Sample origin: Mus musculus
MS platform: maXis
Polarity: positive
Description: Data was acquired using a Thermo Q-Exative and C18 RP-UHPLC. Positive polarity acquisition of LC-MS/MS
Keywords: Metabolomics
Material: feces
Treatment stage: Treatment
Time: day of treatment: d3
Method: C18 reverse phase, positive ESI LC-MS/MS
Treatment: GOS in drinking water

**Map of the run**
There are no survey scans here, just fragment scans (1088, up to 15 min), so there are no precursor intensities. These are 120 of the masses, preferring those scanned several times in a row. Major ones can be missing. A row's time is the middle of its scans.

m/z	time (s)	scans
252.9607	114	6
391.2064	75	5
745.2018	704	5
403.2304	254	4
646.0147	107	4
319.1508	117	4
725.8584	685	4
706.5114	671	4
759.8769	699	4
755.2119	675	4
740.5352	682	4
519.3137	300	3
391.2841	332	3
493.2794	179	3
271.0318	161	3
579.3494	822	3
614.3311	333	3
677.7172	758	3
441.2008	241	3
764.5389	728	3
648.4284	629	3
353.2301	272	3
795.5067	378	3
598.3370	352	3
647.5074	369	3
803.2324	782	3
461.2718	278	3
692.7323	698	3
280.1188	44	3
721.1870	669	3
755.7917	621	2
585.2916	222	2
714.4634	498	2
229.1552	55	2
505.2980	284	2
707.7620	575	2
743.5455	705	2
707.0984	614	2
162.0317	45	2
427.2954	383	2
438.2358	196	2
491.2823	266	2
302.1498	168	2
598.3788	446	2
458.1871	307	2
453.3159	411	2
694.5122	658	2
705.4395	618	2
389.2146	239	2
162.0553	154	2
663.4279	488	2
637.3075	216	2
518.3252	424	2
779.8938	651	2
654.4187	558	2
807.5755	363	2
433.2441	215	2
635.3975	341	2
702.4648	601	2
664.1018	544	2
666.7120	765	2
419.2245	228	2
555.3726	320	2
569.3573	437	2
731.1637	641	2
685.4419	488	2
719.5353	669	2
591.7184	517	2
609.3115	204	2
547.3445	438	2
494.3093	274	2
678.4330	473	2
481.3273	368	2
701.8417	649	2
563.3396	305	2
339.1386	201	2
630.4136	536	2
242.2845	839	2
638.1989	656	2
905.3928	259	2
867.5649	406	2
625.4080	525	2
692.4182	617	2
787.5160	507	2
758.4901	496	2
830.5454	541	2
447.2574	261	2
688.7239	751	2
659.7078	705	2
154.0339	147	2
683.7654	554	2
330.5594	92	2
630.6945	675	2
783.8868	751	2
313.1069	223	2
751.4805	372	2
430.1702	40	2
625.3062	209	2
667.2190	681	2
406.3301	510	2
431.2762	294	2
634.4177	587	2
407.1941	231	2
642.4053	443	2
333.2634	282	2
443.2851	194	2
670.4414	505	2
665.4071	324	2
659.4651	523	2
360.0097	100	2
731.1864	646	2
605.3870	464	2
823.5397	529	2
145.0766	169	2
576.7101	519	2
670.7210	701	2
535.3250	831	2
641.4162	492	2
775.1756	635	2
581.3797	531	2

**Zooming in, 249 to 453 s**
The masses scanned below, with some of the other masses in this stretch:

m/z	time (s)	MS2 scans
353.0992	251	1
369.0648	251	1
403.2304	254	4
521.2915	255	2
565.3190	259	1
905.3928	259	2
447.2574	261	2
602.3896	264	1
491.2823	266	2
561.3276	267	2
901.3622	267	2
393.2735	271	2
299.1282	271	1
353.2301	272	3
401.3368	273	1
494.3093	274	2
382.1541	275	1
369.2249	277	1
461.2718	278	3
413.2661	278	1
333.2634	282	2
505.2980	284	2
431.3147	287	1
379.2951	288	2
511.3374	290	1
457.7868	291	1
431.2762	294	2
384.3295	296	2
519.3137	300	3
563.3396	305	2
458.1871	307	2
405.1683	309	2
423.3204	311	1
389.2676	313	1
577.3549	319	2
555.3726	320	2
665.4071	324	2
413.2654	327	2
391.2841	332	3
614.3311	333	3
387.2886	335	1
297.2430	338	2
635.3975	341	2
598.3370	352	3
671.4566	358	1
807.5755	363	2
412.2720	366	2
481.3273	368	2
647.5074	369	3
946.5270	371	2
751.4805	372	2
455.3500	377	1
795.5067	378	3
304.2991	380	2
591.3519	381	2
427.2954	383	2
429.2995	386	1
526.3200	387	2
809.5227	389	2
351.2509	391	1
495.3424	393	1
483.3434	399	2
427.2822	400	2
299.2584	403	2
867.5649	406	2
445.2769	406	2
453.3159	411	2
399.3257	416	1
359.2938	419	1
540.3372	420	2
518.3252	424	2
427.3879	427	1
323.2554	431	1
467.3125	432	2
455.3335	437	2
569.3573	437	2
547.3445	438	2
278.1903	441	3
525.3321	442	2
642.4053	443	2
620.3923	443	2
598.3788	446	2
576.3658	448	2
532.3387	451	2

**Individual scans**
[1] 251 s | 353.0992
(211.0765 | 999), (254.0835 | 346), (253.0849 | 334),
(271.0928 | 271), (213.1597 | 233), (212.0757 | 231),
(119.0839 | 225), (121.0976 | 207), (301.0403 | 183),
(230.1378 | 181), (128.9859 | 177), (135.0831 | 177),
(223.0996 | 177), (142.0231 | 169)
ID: Best ion formula, uncertain: C18H18NaO6+. Much of the strong signal is not assigned to this ion.

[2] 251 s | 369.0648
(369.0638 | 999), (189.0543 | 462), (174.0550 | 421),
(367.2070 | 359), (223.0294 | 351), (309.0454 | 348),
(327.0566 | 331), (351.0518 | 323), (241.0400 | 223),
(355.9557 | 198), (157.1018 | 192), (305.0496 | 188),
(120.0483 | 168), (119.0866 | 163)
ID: Precursor loses C2H4O2 to 309.0454, CH2O2 + H2O to 305.0496. Low-mass fragments fit 157.1018 C12H13+, 119.0866 C9H11+. Formula: undetermined. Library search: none.

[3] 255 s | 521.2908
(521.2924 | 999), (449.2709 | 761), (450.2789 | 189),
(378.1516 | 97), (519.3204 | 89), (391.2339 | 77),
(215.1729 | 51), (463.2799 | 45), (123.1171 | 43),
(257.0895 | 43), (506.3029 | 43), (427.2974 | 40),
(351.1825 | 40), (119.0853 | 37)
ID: Low-mass fragments fit 123.1171 C9H15+. Formula: undetermined. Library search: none.

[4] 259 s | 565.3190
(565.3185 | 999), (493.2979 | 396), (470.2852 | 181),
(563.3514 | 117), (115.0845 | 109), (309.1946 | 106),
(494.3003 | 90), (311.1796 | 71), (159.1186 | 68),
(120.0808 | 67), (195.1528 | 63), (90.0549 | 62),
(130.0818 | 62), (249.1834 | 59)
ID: Low-mass fragments fit 120.0808 C8H10N+, 90.0549 C3H8NO2+. Possible markers: 120.0808 (phenylalanine immonium). Formula: undetermined. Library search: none.

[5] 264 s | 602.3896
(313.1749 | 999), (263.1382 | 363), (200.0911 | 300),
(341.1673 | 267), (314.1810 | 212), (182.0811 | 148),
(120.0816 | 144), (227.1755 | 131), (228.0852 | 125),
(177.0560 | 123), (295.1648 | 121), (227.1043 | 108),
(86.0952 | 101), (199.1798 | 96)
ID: Ion C32H52N5O6+, likely [M+H]+ of C32H51N5O6; structure open.
Peak formulas, by exact mass: 120.0816: C8H10N+; 182.0811: C9H12NO3+; 199.1798: C11H23N2O+; 200.0911: C9H14NO4+; 227.1043: C13H13N3O+•; 227.1755: C12H23N2O2+; 228.0852: C8H12N4O4+•; 263.1382: C14H19N2O3+; 295.1648: C15H23N2O4+; 313.1749: C15H25N2O5+

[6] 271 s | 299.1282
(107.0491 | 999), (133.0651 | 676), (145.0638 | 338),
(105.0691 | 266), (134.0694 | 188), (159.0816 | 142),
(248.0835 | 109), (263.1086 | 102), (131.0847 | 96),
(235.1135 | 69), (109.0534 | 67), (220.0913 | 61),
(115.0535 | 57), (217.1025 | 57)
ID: Likely Enterolactone, O=C1OCC(Cc2cccc(O)c2)C1Cc1cccc(O)c1 (C18H18O4, [M+H]+).
Candidates for C18H18O4 [M+H]+, with the chance of each: Enterolactone, O=C1OCC(Cc2cccc(O)c2)C1Cc1cccc(O)c1, p=0.84; something else, p=0.16
Peak formulas, by exact mass: 105.0691: C8H9+; 107.0491: C7H7O+ (*Cc1cccc(O)c1); 115.0535: C9H7+; 131.0847: C10H11+; 133.0651: C9H9O+; 217.1025: C17H13+; 248.0835: C17H12O2+•

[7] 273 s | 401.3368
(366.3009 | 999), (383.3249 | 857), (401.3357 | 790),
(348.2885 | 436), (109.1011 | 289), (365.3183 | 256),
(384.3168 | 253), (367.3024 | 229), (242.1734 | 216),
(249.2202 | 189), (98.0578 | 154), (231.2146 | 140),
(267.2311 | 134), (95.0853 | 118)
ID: Ion C22H45N2O4+, likely [M+H]+ of C22H44N2O4; structure open.
Peak formulas, by exact mass: 95.0853: C7H11+; 109.1011: C8H13+; 267.2311: C17H31O2+; 348.2885: C22H38NO2+ (loss of 2 H2O + NH3); 365.3183: C22H41N2O2+ (loss of 2 H2O); 366.3009: C22H40NO3+ (loss of H2O + NH3); 383.3249: C22H43N2O3+ (loss of H2O); 401.3357: C22H45N2O4+ (precursor)

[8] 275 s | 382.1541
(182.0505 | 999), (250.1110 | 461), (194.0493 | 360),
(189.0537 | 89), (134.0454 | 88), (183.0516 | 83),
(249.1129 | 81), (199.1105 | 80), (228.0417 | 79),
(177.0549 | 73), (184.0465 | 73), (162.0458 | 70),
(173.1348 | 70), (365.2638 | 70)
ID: Tentatively CSc1nc(NCC=C(C)C)c2ncn(C3OC(CO)C(O)C3O)c2n1 (C16H23N5O4S, [M+H]+).
Candidates for C16H23N5O4S [M+H]+, with the chance of each: CSc1nc(NCC=C(C)C)c2ncn(C3OC(CO)C(O)C3O)c2n1, p=0.54; C=C(C)CCNc1nc(SC)nc2c1ncn2C1OC(CO)C(O)C1O, p=0.04; something else, p=0.42
Peak formulas, by exact mass: 177.0549: C10H9O3+; 182.0505: C6H8N5S+; 184.0465: C5H6N5O3+

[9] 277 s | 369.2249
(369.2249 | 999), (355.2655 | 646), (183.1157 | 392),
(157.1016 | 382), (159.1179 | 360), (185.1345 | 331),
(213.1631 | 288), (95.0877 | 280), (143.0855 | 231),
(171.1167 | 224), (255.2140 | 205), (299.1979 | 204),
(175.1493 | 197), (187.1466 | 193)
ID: Low-mass fragments fit 171.1167 C13H15+, 159.1179 C12H15+, 157.1016 C12H13+, 143.0855 C11H11+. Formula: undetermined. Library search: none.

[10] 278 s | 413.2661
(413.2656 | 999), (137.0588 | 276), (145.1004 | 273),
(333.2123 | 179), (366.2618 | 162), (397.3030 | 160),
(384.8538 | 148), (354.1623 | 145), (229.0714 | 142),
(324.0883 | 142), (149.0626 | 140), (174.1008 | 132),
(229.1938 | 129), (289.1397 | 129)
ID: Best ion formula, uncertain: C24H38NaO4+. Much of the strong signal is not assigned to this ion.

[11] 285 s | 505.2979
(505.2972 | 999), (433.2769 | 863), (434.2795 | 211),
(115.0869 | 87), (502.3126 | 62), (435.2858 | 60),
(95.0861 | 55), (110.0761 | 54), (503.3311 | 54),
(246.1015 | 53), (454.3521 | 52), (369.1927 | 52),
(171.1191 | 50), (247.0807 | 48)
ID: Low-mass fragments fit 115.0869 C5H11N2O+, 95.0861 C7H11+. Formula: undetermined. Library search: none.

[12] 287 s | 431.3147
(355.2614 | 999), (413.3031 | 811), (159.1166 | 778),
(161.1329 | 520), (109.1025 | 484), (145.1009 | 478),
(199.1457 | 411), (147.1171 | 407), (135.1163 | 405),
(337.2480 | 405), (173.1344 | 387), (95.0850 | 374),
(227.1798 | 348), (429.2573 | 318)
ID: Composition C27H43O4+; not identified further. A better scan would help confirm this.
Peak formulas, by exact mass: 95.0850: C7H11+; 135.1163: C10H15+; 145.1009: C11H13+; 147.1171: C11H15+; 159.1166: C12H15+; 161.1329: C12H17+; 227.1798: C17H23+; 355.2614: C24H35O2+ (loss of C3H8O2); 413.3031: C27H41O3+ (loss of H2O)

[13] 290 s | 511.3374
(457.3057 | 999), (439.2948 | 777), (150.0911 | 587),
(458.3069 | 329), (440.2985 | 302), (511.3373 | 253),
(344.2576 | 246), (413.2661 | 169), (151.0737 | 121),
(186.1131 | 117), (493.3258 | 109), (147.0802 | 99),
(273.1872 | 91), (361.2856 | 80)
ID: Ion C27H47N2O7+, likely [M+H]+ of C27H46N2O7; structure open.
Peak formulas, by exact mass: 147.0802: C10H11O+; 150.0911: C9H12NO+; 186.1131: C9H16NO3+; 344.2576: C22H34NO2+; 361.2856: C22H37N2O2+; 413.2661: C21H37N2O6+ (loss of C6H10O); 439.2948: C27H39N2O3+; 457.3057: C27H41N2O4+ (loss of 3 H2O); 493.3258: C27H45N2O6+ (loss of H2O); 511.3373: C27H47N2O7+ (precursor)

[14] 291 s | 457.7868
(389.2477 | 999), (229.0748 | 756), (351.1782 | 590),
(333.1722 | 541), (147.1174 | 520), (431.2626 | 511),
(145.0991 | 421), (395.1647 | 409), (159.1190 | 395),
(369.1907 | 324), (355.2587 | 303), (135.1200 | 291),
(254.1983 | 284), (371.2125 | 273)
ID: Low-mass fragments fit 147.1174 C11H15+. Formula: undetermined. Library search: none.

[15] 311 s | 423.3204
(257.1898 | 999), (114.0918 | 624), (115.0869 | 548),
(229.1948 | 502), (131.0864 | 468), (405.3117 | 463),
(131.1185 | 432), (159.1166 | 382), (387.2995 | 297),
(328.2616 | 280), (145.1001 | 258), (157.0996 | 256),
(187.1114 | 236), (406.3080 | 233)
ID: Best ion formula, uncertain: C24H43N2O4+.
Candidates for C24H42N2O4 [M+H]+, with the chance of each: CC(CCC(=O)NN)C1CCC2C3C(O)CC4CC(O)CCC4(C)C3CC(O)C12C, p=0.21; something else, p=0.79
Peak formulas, by exact mass: 114.0918: C6H12NO+; 115.0869: C5H11N2O+; 131.0864: C10H11+; 131.1185: C6H15N2O+; 159.1166: C12H15+; 187.1114: C13H15O+; 229.1948: C17H25+; 387.2995: C24H39N2O2+ (loss of 2 H2O); 405.3117: C24H41N2O3+ (loss of H2O)

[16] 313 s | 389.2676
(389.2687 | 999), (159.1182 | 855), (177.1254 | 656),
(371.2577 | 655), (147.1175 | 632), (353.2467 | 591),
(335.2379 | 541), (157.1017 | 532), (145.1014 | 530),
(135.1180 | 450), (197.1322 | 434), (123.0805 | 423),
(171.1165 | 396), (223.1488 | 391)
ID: Composition C24H37O4+; not identified further. Class: Steroids and steroid derivatives.
Peak formulas, by exact mass: 123.0805: C8H11O+; 145.1014: C11H13+; 147.1175: C11H15+; 157.1017: C12H13+; 171.1165: C13H15+; 197.1322: C15H17+; 335.2379: C24H31O+ (loss of 3 H2O); 353.2467: C24H33O2+ (loss of 2 H2O); 371.2577: C24H35O3+ (loss of H2O); 389.2687: C24H37O4+ (precursor)

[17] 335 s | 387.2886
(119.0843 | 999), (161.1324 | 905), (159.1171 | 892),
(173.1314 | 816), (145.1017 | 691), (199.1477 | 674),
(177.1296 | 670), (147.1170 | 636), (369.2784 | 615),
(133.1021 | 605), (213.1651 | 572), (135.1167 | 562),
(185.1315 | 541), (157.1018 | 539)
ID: Composition C25H39O3+; not identified further. Class: Steroids and steroid derivatives.
Candidates for C25H42O5 [M+H-2H2O]+, with the chance of each: COC(=O)CCC(C)C1CC(O)C2C3C(O)CC4CC(O)CCC4(C)C3CCC12C, p=0.22; COC(=O)CCC(C)C1CCC2(O)C3C(O)CC4CC(O)CCC4(C)C3CCC12C, p=0.11; something else, p=0.67
Peak formulas, by exact mass: 133.1021: C10H13+; 135.1167: C10H15+; 145.1017: C11H13+; 147.1170: C11H15+; 157.1018: C12H13+; 159.1171: C12H15+; 161.1324: C12H17+; 185.1315: C14H17+; 199.1477: C15H19+; 213.1651: C16H21+; 369.2784: C25H37O2+ (loss of H2O)

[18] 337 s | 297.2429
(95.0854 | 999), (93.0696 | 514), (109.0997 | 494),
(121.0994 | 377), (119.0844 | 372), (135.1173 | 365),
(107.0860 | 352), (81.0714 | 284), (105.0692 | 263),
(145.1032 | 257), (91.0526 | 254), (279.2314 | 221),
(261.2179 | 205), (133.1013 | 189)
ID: Composition C18H33O3+; not identified further. A better scan would help confirm this.
Peak formulas, by exact mass: 93.0696: C7H9+; 95.0854: C7H11+; 105.0692: C8H9+; 107.0860: C8H11+; 133.1013: C10H13+; 135.1173: C10H15+; 279.2314: C18H31O2+ (loss of H2O)

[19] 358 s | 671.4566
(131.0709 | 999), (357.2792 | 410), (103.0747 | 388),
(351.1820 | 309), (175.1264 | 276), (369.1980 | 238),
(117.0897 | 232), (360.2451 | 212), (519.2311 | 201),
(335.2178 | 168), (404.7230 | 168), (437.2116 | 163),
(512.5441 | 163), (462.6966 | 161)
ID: Best ion formula, uncertain: C33H67O13+. A better scan would help confirm this. Much of the strong signal is not assigned to this ion.

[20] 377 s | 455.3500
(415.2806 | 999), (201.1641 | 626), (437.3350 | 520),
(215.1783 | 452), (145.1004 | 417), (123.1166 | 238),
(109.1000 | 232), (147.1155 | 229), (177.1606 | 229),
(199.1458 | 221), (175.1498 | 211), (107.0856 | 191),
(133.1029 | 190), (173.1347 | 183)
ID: Best ion formula, uncertain: C30H47O3+. Much of the strong signal is not assigned to this ion.

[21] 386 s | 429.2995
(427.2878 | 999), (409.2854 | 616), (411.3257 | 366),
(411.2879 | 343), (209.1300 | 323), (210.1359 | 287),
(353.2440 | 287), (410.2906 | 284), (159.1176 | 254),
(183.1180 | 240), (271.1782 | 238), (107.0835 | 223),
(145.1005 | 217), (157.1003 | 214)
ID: Best ion formula, uncertain: C27H41O4+. Much of the strong signal is not assigned to this ion.

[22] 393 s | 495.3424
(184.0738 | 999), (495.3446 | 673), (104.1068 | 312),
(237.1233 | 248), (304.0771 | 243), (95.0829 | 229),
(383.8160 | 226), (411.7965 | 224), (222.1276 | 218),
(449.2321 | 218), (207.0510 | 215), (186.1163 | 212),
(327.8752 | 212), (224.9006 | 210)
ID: Low-mass fragments fit 104.1068 C5H14NO+. Possible markers: 104.1068 (choline). Formula: undetermined. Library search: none.

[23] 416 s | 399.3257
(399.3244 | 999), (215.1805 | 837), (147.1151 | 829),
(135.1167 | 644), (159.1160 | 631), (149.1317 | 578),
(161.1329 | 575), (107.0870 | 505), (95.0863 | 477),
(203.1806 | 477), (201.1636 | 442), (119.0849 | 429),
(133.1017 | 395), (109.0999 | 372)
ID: Ion C27H43O2+, likely [M+H-2H2O]+ of C27H46O4; structure open.
Candidates, with the chance of each: 3beta,7beta-Dihydroxy-5beta-cholestan-26-oic acid, CC(CCCC(C)C1CCC2C3C(O)CC4CC(O)CCC4(C)C3CCC12C)C(=O)O as [M+H-2H2O]+, p=0.21; 3-hydroxy-5-cholestenoic acid, CC(CCCC(C)C1CCC2C3CC=C4CC(O)CCC4(C)C3CCC12C)C(=O)O as [M+H-H2O]+, p=0.20; something else, p=0.59
Peak formulas, by exact mass: 95.0863: C7H11+; 119.0849: C9H11+; 133.1017: C10H13+; 135.1167: C10H15+; 149.1317: C11H17+; 159.1160: C12H15+; 161.1329: C12H17+; 201.1636: C15H21+; 203.1806: C15H23+; 215.1805: C16H23+; 399.3244: C27H43O2+ (precursor)

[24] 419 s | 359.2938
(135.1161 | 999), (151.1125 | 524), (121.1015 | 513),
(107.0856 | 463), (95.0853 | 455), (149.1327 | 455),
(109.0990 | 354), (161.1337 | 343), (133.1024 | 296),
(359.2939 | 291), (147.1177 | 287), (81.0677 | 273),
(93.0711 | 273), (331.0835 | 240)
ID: Composition C24H39O2+; not identified further.

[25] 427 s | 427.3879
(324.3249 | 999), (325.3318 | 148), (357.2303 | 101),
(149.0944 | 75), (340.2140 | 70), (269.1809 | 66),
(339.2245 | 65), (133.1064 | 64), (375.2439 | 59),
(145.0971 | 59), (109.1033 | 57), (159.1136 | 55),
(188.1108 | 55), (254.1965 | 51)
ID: Ion C25H51N2O3+, likely [M+H]+ of C25H50N2O3; structure open. A better scan would help confirm this.
Candidates for C25H50N2O3 [M+H]+, with the chance of each: carboxymethyl-dimethyl-[3-(octadecanoylamino)propyl]azanium, CCCCCCCCCCCCCCCCCC(=O)NCCC[N+](C)(C)CC(=O)[O-], p=0.32; CC(C)CCCCCCCCCCCCCCC(=O)NCCC[N+](C)(C)CC(=O)[O-], p=0.05; something else, p=0.63
Peak formulas, by exact mass: 145.0971: C6H13N2O2+; 159.1136: C7H15N2O2+; 324.3249: C21H42NO+

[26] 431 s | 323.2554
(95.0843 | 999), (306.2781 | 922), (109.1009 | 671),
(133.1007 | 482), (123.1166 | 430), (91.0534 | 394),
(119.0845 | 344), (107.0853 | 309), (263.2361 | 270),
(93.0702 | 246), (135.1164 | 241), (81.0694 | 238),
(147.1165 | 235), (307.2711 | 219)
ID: Precursor loses C2H4O2 to 263.2361. Low-mass fragments fit 123.1166 C9H15+, 109.1009 C8H13+, 107.0853 C8H11+, 93.0702 C7H9+, 81.0694 C6H9+. Formula: undetermined. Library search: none.

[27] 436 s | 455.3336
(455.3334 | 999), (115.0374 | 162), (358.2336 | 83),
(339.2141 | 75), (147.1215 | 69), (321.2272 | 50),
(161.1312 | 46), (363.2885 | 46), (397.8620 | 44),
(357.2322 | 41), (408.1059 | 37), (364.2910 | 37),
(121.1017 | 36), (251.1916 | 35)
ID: Best ion formula, uncertain: C24H48NaO6+.

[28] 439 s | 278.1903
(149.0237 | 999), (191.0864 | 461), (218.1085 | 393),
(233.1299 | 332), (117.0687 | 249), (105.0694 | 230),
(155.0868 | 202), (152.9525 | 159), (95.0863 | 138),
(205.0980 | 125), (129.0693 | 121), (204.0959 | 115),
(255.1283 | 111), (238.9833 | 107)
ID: Composition C20H24N+; not identified further. A better scan would help confirm this. Much of the strong signal is not assigned to this ion.

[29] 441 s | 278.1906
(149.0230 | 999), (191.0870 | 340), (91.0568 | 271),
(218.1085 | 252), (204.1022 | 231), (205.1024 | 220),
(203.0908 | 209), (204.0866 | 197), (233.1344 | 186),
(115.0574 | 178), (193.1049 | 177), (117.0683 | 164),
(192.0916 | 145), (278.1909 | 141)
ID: Composition C20H24N+; not identified further. Much of the strong signal is not assigned to this ion.

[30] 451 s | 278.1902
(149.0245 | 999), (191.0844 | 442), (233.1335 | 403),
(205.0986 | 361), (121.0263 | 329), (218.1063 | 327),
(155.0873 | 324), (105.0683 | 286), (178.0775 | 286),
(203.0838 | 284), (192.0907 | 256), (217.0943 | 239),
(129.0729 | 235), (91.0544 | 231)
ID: Composition C20H24N+; not identified further. Much of the strong signal is not assigned to this ion.

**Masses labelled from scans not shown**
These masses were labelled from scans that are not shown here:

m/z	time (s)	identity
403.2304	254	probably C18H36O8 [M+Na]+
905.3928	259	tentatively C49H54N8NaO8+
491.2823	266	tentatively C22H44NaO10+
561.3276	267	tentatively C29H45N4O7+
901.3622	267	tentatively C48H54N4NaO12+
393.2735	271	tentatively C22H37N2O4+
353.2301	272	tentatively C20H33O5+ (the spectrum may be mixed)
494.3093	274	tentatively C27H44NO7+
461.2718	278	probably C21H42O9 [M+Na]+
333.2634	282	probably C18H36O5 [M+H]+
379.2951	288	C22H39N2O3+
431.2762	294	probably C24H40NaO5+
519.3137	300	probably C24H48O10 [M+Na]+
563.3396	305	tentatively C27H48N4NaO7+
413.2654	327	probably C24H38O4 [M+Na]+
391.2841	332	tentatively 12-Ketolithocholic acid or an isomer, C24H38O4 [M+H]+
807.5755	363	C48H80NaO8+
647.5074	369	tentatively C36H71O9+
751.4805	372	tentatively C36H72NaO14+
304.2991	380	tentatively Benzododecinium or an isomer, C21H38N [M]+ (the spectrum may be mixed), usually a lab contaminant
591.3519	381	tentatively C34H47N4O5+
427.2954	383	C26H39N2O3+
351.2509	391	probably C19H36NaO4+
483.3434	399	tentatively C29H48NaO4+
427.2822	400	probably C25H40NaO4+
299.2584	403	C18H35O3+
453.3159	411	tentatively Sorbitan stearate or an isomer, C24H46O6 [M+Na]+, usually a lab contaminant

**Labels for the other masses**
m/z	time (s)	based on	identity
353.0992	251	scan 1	tentatively C18H18NaO6+ (the spectrum may be mixed)
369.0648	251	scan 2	unlabelled
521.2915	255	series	probably a PEG-type polymer or detergent, in a series 44.026 Da apart in neutral mass
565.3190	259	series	probably a PEG-type polymer or detergent, in a series 44.026 Da apart in neutral mass
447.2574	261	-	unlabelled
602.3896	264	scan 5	probably C32H51N5O6 [M+H]+
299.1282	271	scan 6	likely Enterolactone, C18H18O4 [M+H]+
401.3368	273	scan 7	probably C22H44N2O4 [M+H]+
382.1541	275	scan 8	tentatively CSc1nc(NCC=C(C)C)c2ncn(C3OC(CO)C(O)C3O)c2n1, C16H23N5O4S [M+H]+
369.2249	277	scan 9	unlabelled
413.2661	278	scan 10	tentatively C24H38NaO4+ (the spectrum may be mixed)
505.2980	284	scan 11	unlabelled
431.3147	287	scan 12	probably C27H43O4+
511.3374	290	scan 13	probably C27H46N2O7 [M+H]+
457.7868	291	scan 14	unlabelled
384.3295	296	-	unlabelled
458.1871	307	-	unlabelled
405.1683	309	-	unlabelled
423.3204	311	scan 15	tentatively C24H43N2O4+
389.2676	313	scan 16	C24H37O4+
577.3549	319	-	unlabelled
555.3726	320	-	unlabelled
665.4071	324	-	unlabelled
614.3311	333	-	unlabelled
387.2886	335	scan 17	C25H39O3+
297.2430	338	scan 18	probably C18H33O3+
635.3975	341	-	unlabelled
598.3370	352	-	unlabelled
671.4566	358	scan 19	tentatively C33H67O13+ (the spectrum may be mixed)
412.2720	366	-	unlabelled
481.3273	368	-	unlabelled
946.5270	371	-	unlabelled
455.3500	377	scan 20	tentatively C30H47O3+ (the spectrum may be mixed)
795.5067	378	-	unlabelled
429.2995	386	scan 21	tentatively C27H41O4+ (the spectrum may be mixed)
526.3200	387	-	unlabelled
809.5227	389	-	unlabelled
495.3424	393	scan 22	unlabelled
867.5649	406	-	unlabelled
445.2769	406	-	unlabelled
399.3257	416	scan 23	probably C27H46O4 [M+H-2H2O]+
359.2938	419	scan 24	probably C24H39O2+
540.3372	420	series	probably a PEG-type polymer or detergent, in a series 44.026 Da apart in neutral mass
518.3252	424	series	probably a PEG-type polymer or detergent, in a series 44.026 Da apart in neutral mass
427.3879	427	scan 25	probably C25H50N2O3 [M+H]+
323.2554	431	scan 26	unlabelled
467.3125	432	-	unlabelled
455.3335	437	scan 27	tentatively C24H48NaO6+
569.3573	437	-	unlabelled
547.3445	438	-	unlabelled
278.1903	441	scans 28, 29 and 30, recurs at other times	probably C20H24N+ (the spectrum may be mixed) (perhaps background, or a peak's tail)
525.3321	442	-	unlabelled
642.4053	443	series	probably a PEG-type polymer or detergent, in a series 44.026 Da apart in neutral mass
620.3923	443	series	probably a PEG-type polymer or detergent, in a series 44.026 Da apart in neutral mass
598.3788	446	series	probably a PEG-type polymer or detergent, in a series 44.026 Da apart in neutral mass
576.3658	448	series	probably a PEG-type polymer or detergent, in a series 44.026 Da apart in neutral mass
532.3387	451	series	probably a PEG-type polymer or detergent, in a series 44.026 Da apart in neutral mass